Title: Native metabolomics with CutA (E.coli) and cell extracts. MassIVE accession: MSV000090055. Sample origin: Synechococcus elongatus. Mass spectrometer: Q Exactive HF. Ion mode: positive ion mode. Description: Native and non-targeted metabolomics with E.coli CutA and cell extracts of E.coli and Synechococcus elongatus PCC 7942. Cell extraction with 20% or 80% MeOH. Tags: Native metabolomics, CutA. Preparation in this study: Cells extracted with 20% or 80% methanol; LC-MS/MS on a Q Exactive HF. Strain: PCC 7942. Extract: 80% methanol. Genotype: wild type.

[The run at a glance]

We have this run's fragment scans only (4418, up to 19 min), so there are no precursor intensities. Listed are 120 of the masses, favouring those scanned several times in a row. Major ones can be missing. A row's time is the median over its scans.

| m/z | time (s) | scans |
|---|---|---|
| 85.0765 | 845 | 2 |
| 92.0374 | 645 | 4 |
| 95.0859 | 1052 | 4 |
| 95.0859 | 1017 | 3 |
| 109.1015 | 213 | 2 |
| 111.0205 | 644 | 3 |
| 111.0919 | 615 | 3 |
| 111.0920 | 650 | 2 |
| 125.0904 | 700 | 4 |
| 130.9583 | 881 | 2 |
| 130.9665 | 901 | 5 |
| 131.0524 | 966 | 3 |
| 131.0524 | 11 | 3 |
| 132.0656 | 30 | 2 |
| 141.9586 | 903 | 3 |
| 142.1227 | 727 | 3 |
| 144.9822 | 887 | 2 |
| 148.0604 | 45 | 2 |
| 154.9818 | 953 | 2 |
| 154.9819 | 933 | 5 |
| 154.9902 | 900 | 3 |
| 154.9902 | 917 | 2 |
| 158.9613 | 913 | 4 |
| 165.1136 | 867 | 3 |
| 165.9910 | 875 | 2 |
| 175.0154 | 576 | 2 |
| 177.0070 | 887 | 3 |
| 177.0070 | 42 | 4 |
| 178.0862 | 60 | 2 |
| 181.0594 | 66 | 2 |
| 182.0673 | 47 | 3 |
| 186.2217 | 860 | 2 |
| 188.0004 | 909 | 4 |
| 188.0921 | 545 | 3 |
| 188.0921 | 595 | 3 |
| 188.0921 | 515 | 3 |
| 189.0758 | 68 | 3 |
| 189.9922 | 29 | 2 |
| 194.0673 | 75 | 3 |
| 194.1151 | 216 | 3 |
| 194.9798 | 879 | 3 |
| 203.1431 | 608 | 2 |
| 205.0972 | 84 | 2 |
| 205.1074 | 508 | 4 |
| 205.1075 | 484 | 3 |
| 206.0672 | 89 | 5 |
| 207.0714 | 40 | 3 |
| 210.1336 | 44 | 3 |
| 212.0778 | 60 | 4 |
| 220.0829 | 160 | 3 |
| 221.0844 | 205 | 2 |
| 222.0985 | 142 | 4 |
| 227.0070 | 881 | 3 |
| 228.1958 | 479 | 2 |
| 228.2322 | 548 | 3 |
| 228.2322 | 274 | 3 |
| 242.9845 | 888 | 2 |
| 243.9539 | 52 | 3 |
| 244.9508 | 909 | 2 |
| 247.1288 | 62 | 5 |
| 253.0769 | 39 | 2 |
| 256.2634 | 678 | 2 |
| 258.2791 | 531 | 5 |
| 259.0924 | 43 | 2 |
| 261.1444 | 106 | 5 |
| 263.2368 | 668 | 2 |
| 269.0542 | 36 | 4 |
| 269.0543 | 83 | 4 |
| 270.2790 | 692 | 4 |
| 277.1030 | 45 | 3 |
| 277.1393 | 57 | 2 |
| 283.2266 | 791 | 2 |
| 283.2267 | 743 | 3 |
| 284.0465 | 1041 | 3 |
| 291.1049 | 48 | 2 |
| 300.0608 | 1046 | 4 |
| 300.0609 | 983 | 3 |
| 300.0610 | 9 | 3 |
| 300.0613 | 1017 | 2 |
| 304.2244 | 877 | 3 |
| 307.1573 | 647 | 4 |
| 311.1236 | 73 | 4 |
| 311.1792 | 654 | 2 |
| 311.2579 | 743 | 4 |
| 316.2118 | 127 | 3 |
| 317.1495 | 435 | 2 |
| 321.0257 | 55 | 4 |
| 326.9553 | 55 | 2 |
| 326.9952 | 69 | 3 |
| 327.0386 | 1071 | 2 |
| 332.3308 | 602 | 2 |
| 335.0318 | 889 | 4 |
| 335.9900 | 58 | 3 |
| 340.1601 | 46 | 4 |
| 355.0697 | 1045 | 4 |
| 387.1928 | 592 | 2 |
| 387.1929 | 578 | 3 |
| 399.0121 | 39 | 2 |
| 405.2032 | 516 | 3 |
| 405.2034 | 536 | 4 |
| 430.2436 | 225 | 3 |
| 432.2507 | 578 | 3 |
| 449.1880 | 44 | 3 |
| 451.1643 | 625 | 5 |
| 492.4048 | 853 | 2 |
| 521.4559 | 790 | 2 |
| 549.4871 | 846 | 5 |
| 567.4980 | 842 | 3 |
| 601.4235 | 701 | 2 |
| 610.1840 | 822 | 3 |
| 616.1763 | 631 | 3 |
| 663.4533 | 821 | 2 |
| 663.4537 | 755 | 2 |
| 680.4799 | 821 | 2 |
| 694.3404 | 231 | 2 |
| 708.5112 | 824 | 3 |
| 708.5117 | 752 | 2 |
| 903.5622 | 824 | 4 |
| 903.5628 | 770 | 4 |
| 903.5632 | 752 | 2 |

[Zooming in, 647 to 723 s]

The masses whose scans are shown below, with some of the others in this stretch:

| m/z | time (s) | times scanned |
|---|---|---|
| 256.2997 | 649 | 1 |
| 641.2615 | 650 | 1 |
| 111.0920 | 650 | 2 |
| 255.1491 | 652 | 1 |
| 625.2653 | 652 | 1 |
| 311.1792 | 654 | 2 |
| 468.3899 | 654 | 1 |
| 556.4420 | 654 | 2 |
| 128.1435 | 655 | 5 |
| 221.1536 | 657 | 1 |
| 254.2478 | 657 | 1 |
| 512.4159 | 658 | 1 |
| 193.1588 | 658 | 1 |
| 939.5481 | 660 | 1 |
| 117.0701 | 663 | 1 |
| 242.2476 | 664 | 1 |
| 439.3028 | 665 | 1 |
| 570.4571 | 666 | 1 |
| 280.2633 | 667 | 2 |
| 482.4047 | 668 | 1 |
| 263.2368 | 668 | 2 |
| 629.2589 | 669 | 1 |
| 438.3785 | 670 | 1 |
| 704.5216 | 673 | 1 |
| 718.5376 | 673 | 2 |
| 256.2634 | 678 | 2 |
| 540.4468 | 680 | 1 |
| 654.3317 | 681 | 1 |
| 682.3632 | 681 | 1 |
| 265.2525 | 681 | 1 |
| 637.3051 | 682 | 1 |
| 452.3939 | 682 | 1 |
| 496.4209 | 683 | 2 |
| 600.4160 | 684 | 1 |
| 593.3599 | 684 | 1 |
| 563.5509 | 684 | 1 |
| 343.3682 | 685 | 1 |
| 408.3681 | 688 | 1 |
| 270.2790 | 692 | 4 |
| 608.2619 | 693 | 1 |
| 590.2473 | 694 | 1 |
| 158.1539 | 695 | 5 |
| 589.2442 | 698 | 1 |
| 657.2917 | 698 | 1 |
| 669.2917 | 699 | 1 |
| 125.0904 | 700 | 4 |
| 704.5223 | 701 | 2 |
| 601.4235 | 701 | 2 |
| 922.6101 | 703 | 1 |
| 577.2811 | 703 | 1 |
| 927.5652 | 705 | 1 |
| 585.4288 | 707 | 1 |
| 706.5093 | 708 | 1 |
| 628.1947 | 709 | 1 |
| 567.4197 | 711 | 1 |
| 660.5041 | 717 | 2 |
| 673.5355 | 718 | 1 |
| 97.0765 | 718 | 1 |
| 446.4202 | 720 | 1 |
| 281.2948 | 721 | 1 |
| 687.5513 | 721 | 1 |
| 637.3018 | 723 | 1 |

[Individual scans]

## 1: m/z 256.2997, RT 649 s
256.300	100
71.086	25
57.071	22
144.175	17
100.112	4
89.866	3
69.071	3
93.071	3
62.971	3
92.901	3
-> Composition C17H38N+; not identified further.
Peak assignments:
- 57.071 C4H9+ loss of C13H29N
- 69.071 C5H9+
- 71.086 C5H11+ loss of C12H27N
- 100.112 C6H14N+ loss of C11H24
- 144.175 C9H22N+ loss of C8H16
- 256.300 precursor

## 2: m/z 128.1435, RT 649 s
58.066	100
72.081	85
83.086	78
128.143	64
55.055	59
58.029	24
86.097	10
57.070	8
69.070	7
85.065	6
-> Likely formula C8H17N ([M+H]+, ion C8H18N+).
Chance of each structure for C8H17N [M+H]+:
- N-ethylhex-2-en-1-amine, CCCC=CCNCC 10%
- N,N,4-trimethylpent-3-en-1-amine, CC(C)=CCCN(C)C 8%
- none of these 82%
Peak assignments:
- 55.055 C4H7+ loss of C4H11N
- 57.070 C4H9+ loss of C4H9N
- 58.066 C3H8N+ loss of C5H10
- 69.070 C5H9+ loss of C3H9N
- 72.081 C4H10N+ loss of C4H8
- 83.086 C6H11+ loss of C2H7N
- 86.097 C5H12N+ loss of C3H6
- 128.143 precursor

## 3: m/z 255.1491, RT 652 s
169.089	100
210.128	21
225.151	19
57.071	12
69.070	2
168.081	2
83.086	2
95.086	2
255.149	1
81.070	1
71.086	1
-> Likely formula C16H18N2O ([M+H]+, ion C16H19N2O+).
Chance of each structure for C16H18N2O [M+H]+:
- N-(4-tert-butylphenyl)-N-phenylnitrous amide, CC(C)(C)c1ccc(N(N=O)c2ccccc2)cc1 48%
- none of these 52%
Peak assignments:
- 57.071 C4H9+ loss of C12H10N2O
- 169.089 C12H11N+•
- 210.128 C15H16N+ loss of CH3NO
- 255.149 precursor

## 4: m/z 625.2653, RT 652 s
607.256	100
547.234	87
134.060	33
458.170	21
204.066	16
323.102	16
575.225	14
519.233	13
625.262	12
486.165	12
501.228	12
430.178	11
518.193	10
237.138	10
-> Likely formula C35H36N4O7 ([M+H]+, ion C35H37N4O7+). Likely class: Tetrapyrroles and derivatives.
Peak assignments:
- 134.060 C8H8NO+
- 204.066 C11H10NO3+
- 430.178 C25H24N3O4+ loss of C10H13NO3
- 501.228 C31H33O6+ loss of C4H4N4O
- 518.193 C28H28N3O7+ loss of C7H9N
- 547.234 C33H31N4O4+ loss of C2H6O3
- 607.256 C35H35N4O6+ loss of H2O
- 625.262 precursor

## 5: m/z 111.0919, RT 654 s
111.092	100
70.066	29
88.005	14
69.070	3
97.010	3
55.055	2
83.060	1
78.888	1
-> Composition C6H11N2+; not identified further.
Peak assignments:
- 55.055 C4H7+ loss of C2H4N2
- 69.070 C5H9+ loss of CH2N2
- 70.066 C4H8N+ loss of C2H3N
- 83.060 C4H7N2+ loss of C2H4
- 111.092 precursor

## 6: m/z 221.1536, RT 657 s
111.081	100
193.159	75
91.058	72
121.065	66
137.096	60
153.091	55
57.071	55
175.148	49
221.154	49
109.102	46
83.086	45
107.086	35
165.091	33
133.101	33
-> Composition C14H21O2+; not identified further.
Peak assignments:
- 57.071 C4H9+ loss of C10H12O2
- 83.086 C6H11+ loss of C8H10O2
- 107.086 C8H11+ loss of C6H10O2
- 109.102 C8H13+ loss of C6H8O2
- 111.081 C7H11O+ loss of C7H10O
- 121.065 C8H9O+ loss of C6H12O
- 133.101 C10H13+ loss of C4H8O2
- 137.096 C9H13O+ loss of C5H8O
- 153.091 C9H13O2+ loss of C5H8
- 165.091 C10H13O2+ loss of C4H8
- 175.148 C13H19+ loss of CH2O2
- 193.159 C13H21O+ loss of CO
- 221.154 precursor

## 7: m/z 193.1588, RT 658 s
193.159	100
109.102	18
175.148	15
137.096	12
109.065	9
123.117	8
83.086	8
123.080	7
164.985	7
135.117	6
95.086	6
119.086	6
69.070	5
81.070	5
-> Composition C13H21O+; not identified further. May be an in-source fragment.
Peak assignments:
- 69.070 C5H9+ loss of C8H12O
- 81.070 C6H9+ loss of C7H12O
- 83.086 C6H11+ loss of C7H10O
- 95.086 C7H11+ loss of C6H10O
- 109.065 C7H9O+ loss of C6H12
- 109.102 C8H13+ loss of C5H8O
- 119.086 C9H11+ loss of C4H10O
- 123.080 C8H11O+ loss of C5H10
- 123.117 C9H15+ loss of C4H6O
- 135.117 C10H15+ loss of C3H6O
- 137.096 C9H13O+ loss of C4H8
- 175.148 C13H19+ loss of H2O
- 193.159 precursor

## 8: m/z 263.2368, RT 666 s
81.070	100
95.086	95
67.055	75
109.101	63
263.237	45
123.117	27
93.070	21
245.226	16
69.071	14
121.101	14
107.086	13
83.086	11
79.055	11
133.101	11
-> Composition C18H31O+; not identified further. Likely class: Fatty Acyls.
Peak assignments:
- 67.055 C5H7+ loss of C13H24O
- 69.071 C5H9+ loss of C13H22O
- 79.055 C6H7+ loss of C12H24O
- 81.070 C6H9+ loss of C12H22O
- 83.086 C6H11+ loss of C12H20O
- 93.070 C7H9+ loss of C11H22O
- 95.086 C7H11+ loss of C11H20O
- 107.086 C8H11+ loss of C10H20O
- 109.101 C8H13+ loss of C10H18O
- 121.101 C9H13+ loss of C9H18O
- 123.117 C9H15+ loss of C9H16O
- 133.101 C10H13+ loss of C8H18O
- 263.237 precursor

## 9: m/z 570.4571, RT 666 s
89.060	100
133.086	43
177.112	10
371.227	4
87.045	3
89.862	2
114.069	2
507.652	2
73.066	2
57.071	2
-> Likely formula C29H60O9 ([M+NH4]+, ion C29H64NO9+). Likely class: Organooxygen compounds.
Chance of each structure for C29H60O9 [M+NH4]+:
- CCCCCCCCCCCC(C)OCCOCCOCCOCCOCCOCCOCCOCCO 26%
- CCCCCCCCCCCCCOCCOCCOCCOCCOCCOCCOCCOCCO 14%
- CCCCCCCCCCC(CC)OCCOCCOCCOCCOCCOCCOCCOCCO (in silico) 4%
- CCCCCCC(CCCCCC)OCCOCCOCCOCCOCCOCCOCCOCCO (in silico) 3%
- none of these 53%
Peak assignments:
- 89.060 C4H9O2+
- 133.086 C6H13O3+
- 177.112 C8H17O4+

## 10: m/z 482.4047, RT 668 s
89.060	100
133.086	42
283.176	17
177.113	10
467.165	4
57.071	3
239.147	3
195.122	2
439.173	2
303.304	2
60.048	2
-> Likely formula C25H52O7 ([M+NH4]+, ion C25H56NO7+).
Chance of each structure for C25H52O7 [M+NH4]+:
- CCCCCCCCCCCCCOCCOCCOCCOCCOCCOCCO 28%
- CCCCCCCCCCCC(C)OCCOCCOCCOCCOCCOCCO (in silico) 6%
- none of these 66%
Peak assignments:
- 283.176 C12H27O7+ loss of C13H29N

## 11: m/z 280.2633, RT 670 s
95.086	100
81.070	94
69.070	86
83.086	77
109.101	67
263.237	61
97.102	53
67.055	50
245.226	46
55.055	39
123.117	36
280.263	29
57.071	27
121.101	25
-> A weak lead: FA 18:2 amide, C18H33NO, [M+H]+.
Peak assignments:
- 55.055 C4H7+
- 57.071 C4H9+
- 67.055 C5H7+
- 69.070 C5H9+
- 81.070 C6H9+ loss of C12H25NO
- 83.086 C6H11+ loss of C12H23NO
- 95.086 C7H11+ loss of C11H23NO
- 97.102 C7H13+ loss of C11H21NO
- 109.101 C8H13+ loss of C10H21NO
- 121.101 C9H13+ loss of C9H21NO
- 123.117 C9H15+ loss of C9H19NO
- 245.226 C18H29+ loss of H2O + NH3
- 263.237 C18H31O+ loss of NH3
- 280.263 precursor

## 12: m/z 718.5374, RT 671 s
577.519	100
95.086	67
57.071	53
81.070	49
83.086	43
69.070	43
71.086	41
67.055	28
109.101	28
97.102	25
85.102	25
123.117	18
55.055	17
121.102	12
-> Level 3: PE 34:1 | C39H76NO8P | [M+H]+.
Peak assignments:
- 55.055 C4H7+
- 57.071 C4H9+
- 67.055 C5H7+
- 69.070 C5H9+
- 71.086 C5H11+
- 81.070 C6H9+
- 83.086 C6H11+
- 85.102 C6H13+
- 95.086 C7H11+
- 97.102 C7H13+
- 109.101 C8H13+
- 121.102 C9H13+
- 123.117 C9H15+

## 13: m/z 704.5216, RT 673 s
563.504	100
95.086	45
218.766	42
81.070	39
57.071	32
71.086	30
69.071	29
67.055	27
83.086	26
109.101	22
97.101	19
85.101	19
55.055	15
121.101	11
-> Lipid: PE 33:1 (C38H74NO8P, [M+H]+).
Peak assignments:
- 55.055 C4H7+
- 57.071 C4H9+
- 67.055 C5H7+
- 69.071 C5H9+
- 71.086 C5H11+
- 81.070 C6H9+
- 83.086 C6H11+
- 85.101 C6H13+
- 95.086 C7H11+
- 97.101 C7H13+
- 109.101 C8H13+
- 121.101 C9H13+
- 563.504 C36H67O4+ loss of C2H8NO4P

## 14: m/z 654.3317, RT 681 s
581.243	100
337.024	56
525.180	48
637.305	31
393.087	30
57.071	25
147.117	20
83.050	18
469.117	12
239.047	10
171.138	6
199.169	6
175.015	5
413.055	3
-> Tentatively CC(C)(C)c1ccc(OP2(=O)OCC3(CO2)COP(=O)(Oc2ccc(C(C)(C)C)cc2C(C)(C)C)OC3)c(C(C)(C)C)c1 (C33H50O8P2, [M+NH4]+).
Chance of each structure for C33H50O8P2 [M+NH4]+:
- CC(C)(C)c1ccc(OP2(=O)OCC3(CO2)COP(=O)(Oc2ccc(C(C)(C)C)cc2C(C)(C)C)OC3)c(C(C)(C)C)c1 64%
- none of these 36%
Peak assignments:
- 57.071 C4H9+
- 83.050 C5H7O+
- 147.117 C11H15+
- 171.138 C10H19O2+
- 175.015 C6H8O4P+
- 199.169 C12H23O2+
- 239.047 C11H12O4P+
- 337.024 C11H15O8P2+
- 393.087 C15H23O8P2+
- 525.180 C25H35O8P2+ loss of C8H19N
- 581.243 C29H43O8P2+ loss of C4H11N
- 637.305 C33H51O8P2+ loss of NH3

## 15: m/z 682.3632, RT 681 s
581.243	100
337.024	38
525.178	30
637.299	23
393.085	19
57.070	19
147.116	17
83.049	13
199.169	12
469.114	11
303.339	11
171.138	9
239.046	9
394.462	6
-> Low-mass fragments fit 171.138 C10H19O2+, 83.049 C5H7O+, 57.070 C4H9+.

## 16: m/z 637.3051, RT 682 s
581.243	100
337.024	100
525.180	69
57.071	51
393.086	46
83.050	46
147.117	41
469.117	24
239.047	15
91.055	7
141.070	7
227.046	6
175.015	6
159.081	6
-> Elutes with scan 14, and the two masses fit one molecule, C33H50O8P2, as [M+NH4]+ there and [M+H]+ here. The ion is then C33H51O8P2+.
Chance of each structure for C33H50O8P2 [M+H]+:
- CC(C)(C)c1ccc(OP2(=O)OCC3(CO2)COP(=O)(Oc2ccc(C(C)(C)C)cc2C(C)(C)C)OC3)c(C(C)(C)C)c1 49%
- none of these 51%
Peak assignments:
- 57.071 C4H9+
- 83.050 C5H7O+
- 91.055 C7H7+
- 141.070 C11H9+
- 147.117 C11H15+
- 159.081 C11H11O+
- 239.047 C11H12O4P+
- 337.024 C11H15O8P2+
- 469.117 C21H27O8P2+ loss of C12H24
- 525.180 C25H35O8P2+ loss of C8H16
- 581.243 C29H43O8P2+ loss of C4H8

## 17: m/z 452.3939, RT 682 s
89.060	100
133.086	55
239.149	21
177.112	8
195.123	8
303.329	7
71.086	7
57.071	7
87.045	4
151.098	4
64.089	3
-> [M+NH4]+ of C24H50O6; a weak lead is CCCCCCCCCCCCCCOCCOCCOCCOCCOCCO or something close to it.
Chance of each structure for C24H50O6 [M+NH4]+:
- CCCCCCCCCCCCCCOCCOCCOCCOCCOCCO 43%
- none of these 57%
Peak assignments:
- 57.071 C4H9+
- 71.086 C5H11+
- 195.123 C8H19O5+
- 239.149 C10H23O6+

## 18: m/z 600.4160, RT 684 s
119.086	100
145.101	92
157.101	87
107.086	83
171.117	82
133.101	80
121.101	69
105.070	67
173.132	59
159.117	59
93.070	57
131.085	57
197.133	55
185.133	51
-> Low-mass fragments fit 173.132 C13H17+, 171.117 C13H15+, 159.117 C12H15+, 145.101 C11H13+, 133.101 C10H13+, 131.085 C10H11+, 121.101 C9H13+, 119.086 C9H11+, 107.086 C8H11+, 105.070 C8H9+, 93.070 C7H9+.

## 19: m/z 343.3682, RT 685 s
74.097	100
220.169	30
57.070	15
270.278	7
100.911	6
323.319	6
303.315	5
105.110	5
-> Ranked ion formulas (unconfirmed): C21H47N2O+ 0.53. If right, neutral C21H46N2O, [M+H]+. Assuming C21H47N2O+: assigned product ions: 74.097 C4H12N+, 57.070 C4H9+.

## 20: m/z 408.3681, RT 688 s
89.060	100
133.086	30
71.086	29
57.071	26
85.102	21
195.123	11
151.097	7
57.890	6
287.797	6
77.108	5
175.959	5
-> [M+NH4]+ of C22H46O5; a weak lead is 2-[2-[2-(2-tetradecoxyethoxy)ethoxy]ethoxy]ethanol, CCCCCCCCCCCCCCOCCOCCOCCOCCO or something close to it.
Peak assignments:
- 57.071 C4H9+
- 71.086 C5H11+
- 85.102 C6H13+
- 151.097 C6H15O4+
- 195.123 C8H19O5+

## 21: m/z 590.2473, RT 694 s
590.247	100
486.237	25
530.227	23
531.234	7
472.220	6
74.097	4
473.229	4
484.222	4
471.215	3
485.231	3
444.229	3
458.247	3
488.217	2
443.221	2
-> Ranked ion formulas (unconfirmed): C30H37N3NaO8+ 0.16. Losses from the precursor: C2H4O2 to 530.227. Low-mass fragments fit 74.097 C4H12N+.

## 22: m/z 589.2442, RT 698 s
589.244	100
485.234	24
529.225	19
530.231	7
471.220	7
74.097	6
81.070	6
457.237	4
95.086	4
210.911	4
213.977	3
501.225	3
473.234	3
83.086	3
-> Losses from the precursor: C2H4O2 to 529.225. Low-mass fragments fit 95.086 C7H11+, 83.086 C6H11+, 81.070 C6H9+, 74.097 C4H12N+.

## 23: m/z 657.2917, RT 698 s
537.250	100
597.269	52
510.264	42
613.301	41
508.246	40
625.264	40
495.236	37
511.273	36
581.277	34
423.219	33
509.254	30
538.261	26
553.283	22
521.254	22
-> Likely formula C36H40N4O8 ([M+H]+, ion C36H41N4O8+).
Peak assignments:
- 508.246 C28H34N3O6+ loss of C8H7NO2
- 509.254 C30H37O7+ loss of C6H4N4O
- 521.254 C31H37O7+ loss of C5H4N4O
- 538.261 C34H36NO5+ loss of C2H5N3O3
- 581.277 C34H37N4O5+ loss of C2H4O3

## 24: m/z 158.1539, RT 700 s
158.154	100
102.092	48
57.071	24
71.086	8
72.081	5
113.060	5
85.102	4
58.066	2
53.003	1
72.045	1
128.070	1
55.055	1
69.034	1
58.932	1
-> Likely formula C9H19NO ([M+H]+, ion C9H20NO+).
Peak assignments:
- 57.071 C4H9+ loss of C5H11NO
- 71.086 C5H11+ loss of C4H9NO
- 72.081 C4H10N+ loss of C5H10O
- 85.102 C6H13+ loss of C3H7NO
- 102.092 C5H12NO+ loss of C4H8
- 158.154 precursor

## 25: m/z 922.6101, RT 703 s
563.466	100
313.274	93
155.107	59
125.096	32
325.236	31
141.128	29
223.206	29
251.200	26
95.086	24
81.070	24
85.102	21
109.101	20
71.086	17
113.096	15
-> Low-mass fragments fit 141.128 C9H17O+, 125.096 C8H13O+, 113.096 C7H13O+, 109.101 C8H13+, 95.086 C7H11+, 85.102 C6H13+, 81.070 C6H9+.

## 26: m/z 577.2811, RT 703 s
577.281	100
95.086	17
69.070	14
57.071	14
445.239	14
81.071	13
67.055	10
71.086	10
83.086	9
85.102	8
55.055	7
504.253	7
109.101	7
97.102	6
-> Low-mass fragments fit 109.101 C8H13+, 97.102 C7H13+, 95.086 C7H11+, 85.102 C6H13+, 83.086 C6H11+, 81.071 C6H9+, 71.086 C5H11+, 69.070 C5H9+, 67.055 C5H7+.

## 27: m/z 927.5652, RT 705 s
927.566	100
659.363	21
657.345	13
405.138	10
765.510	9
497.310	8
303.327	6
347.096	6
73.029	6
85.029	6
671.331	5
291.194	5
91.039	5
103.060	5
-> Low-mass fragments fit 91.039 C3H7O3+, 85.029 C4H5O2+, 73.029 C3H5O2+.

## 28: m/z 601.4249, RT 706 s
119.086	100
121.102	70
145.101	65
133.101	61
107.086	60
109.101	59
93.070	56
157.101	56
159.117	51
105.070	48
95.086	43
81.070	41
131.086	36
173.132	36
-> Composition C40H57O4+; not identified further. Likely class: Prenol lipids.
Peak assignments:
- 81.070 C6H9+
- 93.070 C7H9+
- 95.086 C7H11+
- 105.070 C8H9+
- 107.086 C8H11+
- 109.101 C8H13+
- 119.086 C9H11+
- 121.102 C9H13+
- 131.086 C10H11+
- 133.101 C10H13+
- 145.101 C11H13+
- 157.101 C12H13+
- 159.117 C12H15+
- 173.132 C13H17+

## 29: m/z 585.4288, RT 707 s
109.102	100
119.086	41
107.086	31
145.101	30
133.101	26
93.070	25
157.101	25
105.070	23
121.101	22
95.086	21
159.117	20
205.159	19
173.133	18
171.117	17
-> Formula C40H56O3, ion [M+H]+. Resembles Antheraxanthin (CC(C=CC=C(C)C=CC1=C(C)CC(O)CC1(C)C)=CC=CC=C(C)C=CC=C(C)C=CC12OC1(C)CC(O)CC2(C)C) but not peak for peak; possibly an isomer.
Peak assignments:
- 93.070 C7H9+
- 95.086 C7H11+
- 105.070 C8H9+
- 107.086 C8H11+
- 109.102 C8H13+
- 119.086 C9H11+
- 121.101 C9H13+
- 133.101 C10H13+
- 145.101 C11H13+
- 157.101 C12H13+
- 159.117 C12H15+
- 171.117 C13H15+
- 173.133 C13H17+

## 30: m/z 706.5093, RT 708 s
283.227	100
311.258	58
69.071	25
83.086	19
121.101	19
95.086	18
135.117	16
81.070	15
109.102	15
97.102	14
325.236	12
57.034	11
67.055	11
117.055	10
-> Low-mass fragments fit 135.117 C10H15+, 121.101 C9H13+, 117.055 C5H9O3+, 109.102 C8H13+, 97.102 C7H13+, 95.086 C7H11+, 83.086 C6H11+, 81.070 C6H9+, 69.071 C5H9+.

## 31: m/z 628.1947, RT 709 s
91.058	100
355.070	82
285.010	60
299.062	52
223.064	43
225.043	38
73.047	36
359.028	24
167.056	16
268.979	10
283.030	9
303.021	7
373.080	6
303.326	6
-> Likely siloxane background ion.

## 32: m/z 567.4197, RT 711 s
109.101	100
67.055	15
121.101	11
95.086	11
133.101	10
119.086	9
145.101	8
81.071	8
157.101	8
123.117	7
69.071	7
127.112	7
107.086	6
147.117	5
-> Composition C40H55O2+; not identified further. Another ion of the same compound would help confirm this.
Peak assignments:
- 67.055 C5H7+
- 69.071 C5H9+
- 81.071 C6H9+
- 95.086 C7H11+
- 107.086 C8H11+
- 109.101 C8H13+
- 119.086 C9H11+
- 121.101 C9H13+
- 123.117 C9H15+
- 127.112 C8H15O+
- 133.101 C10H13+
- 145.101 C11H13+
- 147.117 C11H15+
- 157.101 C12H13+

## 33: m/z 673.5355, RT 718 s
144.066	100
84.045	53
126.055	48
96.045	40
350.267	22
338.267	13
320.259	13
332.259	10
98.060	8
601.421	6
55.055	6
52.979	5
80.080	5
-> Ranked ion formulas (unconfirmed): C37H73N2O8+ 0.54. Assuming C37H73N2O8+: fragments: 332.259 C21H34NO2+, 320.259 C20H34NO2+, 144.066 C6H10NO3+, 126.055 C6H8NO2+, 98.060 C5H8NO+, 96.045 C5H6NO+, 84.045 C4H6NO+, 55.055 C4H7+.

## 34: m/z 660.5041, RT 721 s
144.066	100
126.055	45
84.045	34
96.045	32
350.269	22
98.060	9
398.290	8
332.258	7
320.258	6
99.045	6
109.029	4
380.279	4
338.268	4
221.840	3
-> Low-mass fragments fit 144.066 C6H10NO3+, 126.055 C6H8NO2+, 99.045 C5H7O2+, 98.060 C5H8NO+, 96.045 C5H6NO+, 84.045 C4H6NO+. Possible markers: 84.045 (glutamate or glutamine fragment).

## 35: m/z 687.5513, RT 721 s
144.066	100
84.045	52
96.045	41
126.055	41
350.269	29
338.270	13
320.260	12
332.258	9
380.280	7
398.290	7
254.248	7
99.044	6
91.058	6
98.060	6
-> Likely formula C38H74N2O8 ([M+H]+, ion C38H75N2O8+).
Chance of each structure for C38H74N2O8 [M+H]+:
- CC(C)CCCCCCCCCCC(O)CC(=O)NC1C(O)OC(CO)C(O)C1NC(=O)CC(O)CCCCCCCCCCC(C)C (in silico) 6%
- CCCCCCCCCCCCCC(O)CC(=O)NC1C(O)OC(CO)C(O)C1NC(=O)CC(O)CCCCCCCCCCCCC (in silico) 5%
- none of these 89%
Peak assignments:
- 84.045 C4H6NO+
- 96.045 C5H6NO+
- 98.060 C5H8NO+
- 99.044 C5H7O2+
- 126.055 C6H8NO2+
- 144.066 C6H10NO3+
- 254.248 C16H32NO+
- 320.260 C20H34NO2+
- 332.258 C21H34NO2+
- 338.270 C20H36NO3+
- 398.290 C22H40NO5+

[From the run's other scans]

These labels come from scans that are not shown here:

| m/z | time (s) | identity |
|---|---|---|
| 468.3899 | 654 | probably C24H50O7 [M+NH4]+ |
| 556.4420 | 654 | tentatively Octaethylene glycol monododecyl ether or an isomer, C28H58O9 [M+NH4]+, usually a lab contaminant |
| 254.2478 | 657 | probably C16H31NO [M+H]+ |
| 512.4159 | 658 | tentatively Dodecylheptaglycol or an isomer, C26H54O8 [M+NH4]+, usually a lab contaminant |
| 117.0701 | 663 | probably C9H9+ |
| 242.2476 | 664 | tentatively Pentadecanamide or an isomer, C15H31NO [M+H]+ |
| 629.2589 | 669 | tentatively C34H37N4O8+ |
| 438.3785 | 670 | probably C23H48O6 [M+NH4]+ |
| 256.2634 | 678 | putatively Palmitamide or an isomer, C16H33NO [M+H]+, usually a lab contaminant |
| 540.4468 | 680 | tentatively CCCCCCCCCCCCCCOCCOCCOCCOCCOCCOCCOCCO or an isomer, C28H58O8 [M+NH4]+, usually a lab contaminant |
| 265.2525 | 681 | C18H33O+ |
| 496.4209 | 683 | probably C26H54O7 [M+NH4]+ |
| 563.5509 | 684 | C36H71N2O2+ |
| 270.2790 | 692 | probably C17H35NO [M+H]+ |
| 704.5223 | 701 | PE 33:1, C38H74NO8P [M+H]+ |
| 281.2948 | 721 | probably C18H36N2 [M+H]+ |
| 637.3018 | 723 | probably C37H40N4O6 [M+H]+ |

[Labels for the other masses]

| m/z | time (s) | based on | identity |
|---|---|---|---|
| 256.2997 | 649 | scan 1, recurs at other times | C17H38N+ (perhaps background, or a peak's tail) |
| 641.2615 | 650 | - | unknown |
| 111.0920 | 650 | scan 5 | C6H11N2+ |
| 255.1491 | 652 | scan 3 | probably C16H18N2O [M+H]+ |
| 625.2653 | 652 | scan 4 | probably C35H36N4O7 [M+H]+ |
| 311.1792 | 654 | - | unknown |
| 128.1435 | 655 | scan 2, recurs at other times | probably C8H17N [M+H]+ (perhaps background, or a peak's tail) |
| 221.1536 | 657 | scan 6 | C14H21O2+ |
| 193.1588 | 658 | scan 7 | C13H21O+ |
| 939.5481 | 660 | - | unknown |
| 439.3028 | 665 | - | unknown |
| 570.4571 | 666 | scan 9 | probably C29H60O9 [M+NH4]+ |
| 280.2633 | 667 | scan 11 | tentatively FA 18:2 amide, C18H33NO [M+H]+ |
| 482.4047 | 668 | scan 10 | probably C25H52O7 [M+NH4]+ |
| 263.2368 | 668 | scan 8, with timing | probably [M+H-NH3]+ of the molecule that gives 280.2633 (tentatively FA 18:2 amide) |
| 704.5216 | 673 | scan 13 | PE 33:1, C38H74NO8P [M+H]+ |
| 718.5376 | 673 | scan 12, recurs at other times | PE 34:1, C39H76NO8P [M+H]+ (perhaps background, or a peak's tail) |
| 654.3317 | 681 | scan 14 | tentatively CC(C)(C)c1ccc(OP2(=O)OCC3(CO2)COP(=O)(Oc2ccc(C(C)(C)C)cc2C(C)(C)C)OC3)c(C(C)(C)C)c1, C33H50O8P2 [M+NH4]+, usually a lab contaminant |
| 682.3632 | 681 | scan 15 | unknown |
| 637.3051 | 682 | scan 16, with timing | probably [M+H]+ of the molecule that gives 654.3317 (C33H50O8P2), usually a lab contaminant |
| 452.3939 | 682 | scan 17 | tentatively CCCCCCCCCCCCCCOCCOCCOCCOCCOCCO or an isomer, C24H50O6 [M+NH4]+, usually a lab contaminant |
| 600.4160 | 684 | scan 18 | unknown |
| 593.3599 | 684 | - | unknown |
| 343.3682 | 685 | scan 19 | unknown |
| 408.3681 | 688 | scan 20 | tentatively 2-[2-[2-(2-tetradecoxyethoxy)ethoxy]ethoxy]ethanol or an isomer, C22H46O5 [M+NH4]+, usually a lab contaminant |
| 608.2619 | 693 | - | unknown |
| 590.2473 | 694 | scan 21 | unknown |
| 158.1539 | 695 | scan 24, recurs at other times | probably C9H19NO [M+H]+ (perhaps background, or a peak's tail) |
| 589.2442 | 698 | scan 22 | unknown |
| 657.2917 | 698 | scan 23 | probably C36H40N4O8 [M+H]+ |
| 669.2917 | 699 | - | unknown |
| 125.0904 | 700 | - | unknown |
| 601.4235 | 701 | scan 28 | C40H57O4+ |
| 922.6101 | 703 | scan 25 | unknown |
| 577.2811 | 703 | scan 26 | unknown |
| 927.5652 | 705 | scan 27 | unknown |
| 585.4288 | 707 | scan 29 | tentatively Antheraxanthin or an isomer, C40H56O3 [M+H]+ |
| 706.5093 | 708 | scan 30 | unknown |
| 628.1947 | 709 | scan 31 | probably a siloxane background ion |
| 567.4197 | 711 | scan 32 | probably C40H55O2+ |
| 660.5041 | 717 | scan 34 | unknown |
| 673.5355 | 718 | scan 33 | unknown |
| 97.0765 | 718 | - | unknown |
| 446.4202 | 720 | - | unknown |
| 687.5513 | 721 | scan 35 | probably C38H74N2O8 [M+H]+ |

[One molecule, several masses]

- At 667 s, 2 masses probably come from one molecule, tentatively FA 18:2 amide (C18H33NO): 280.2633 [M+H]+ and 263.2368 [M+H-NH3]+.
- At 681 s, 2 masses probably come from one molecule, tentatively CC(C)(C)c1ccc(OP2(=O)OCC3(CO2)COP(=O)(Oc2ccc(C(C)(C)C)cc2C(C)(C)C)OC3)c(C(C)(C)C)c1 (C33H50O8P2), usually a lab contaminant: 654.3317 [M+NH4]+ and 637.3051 [M+H]+.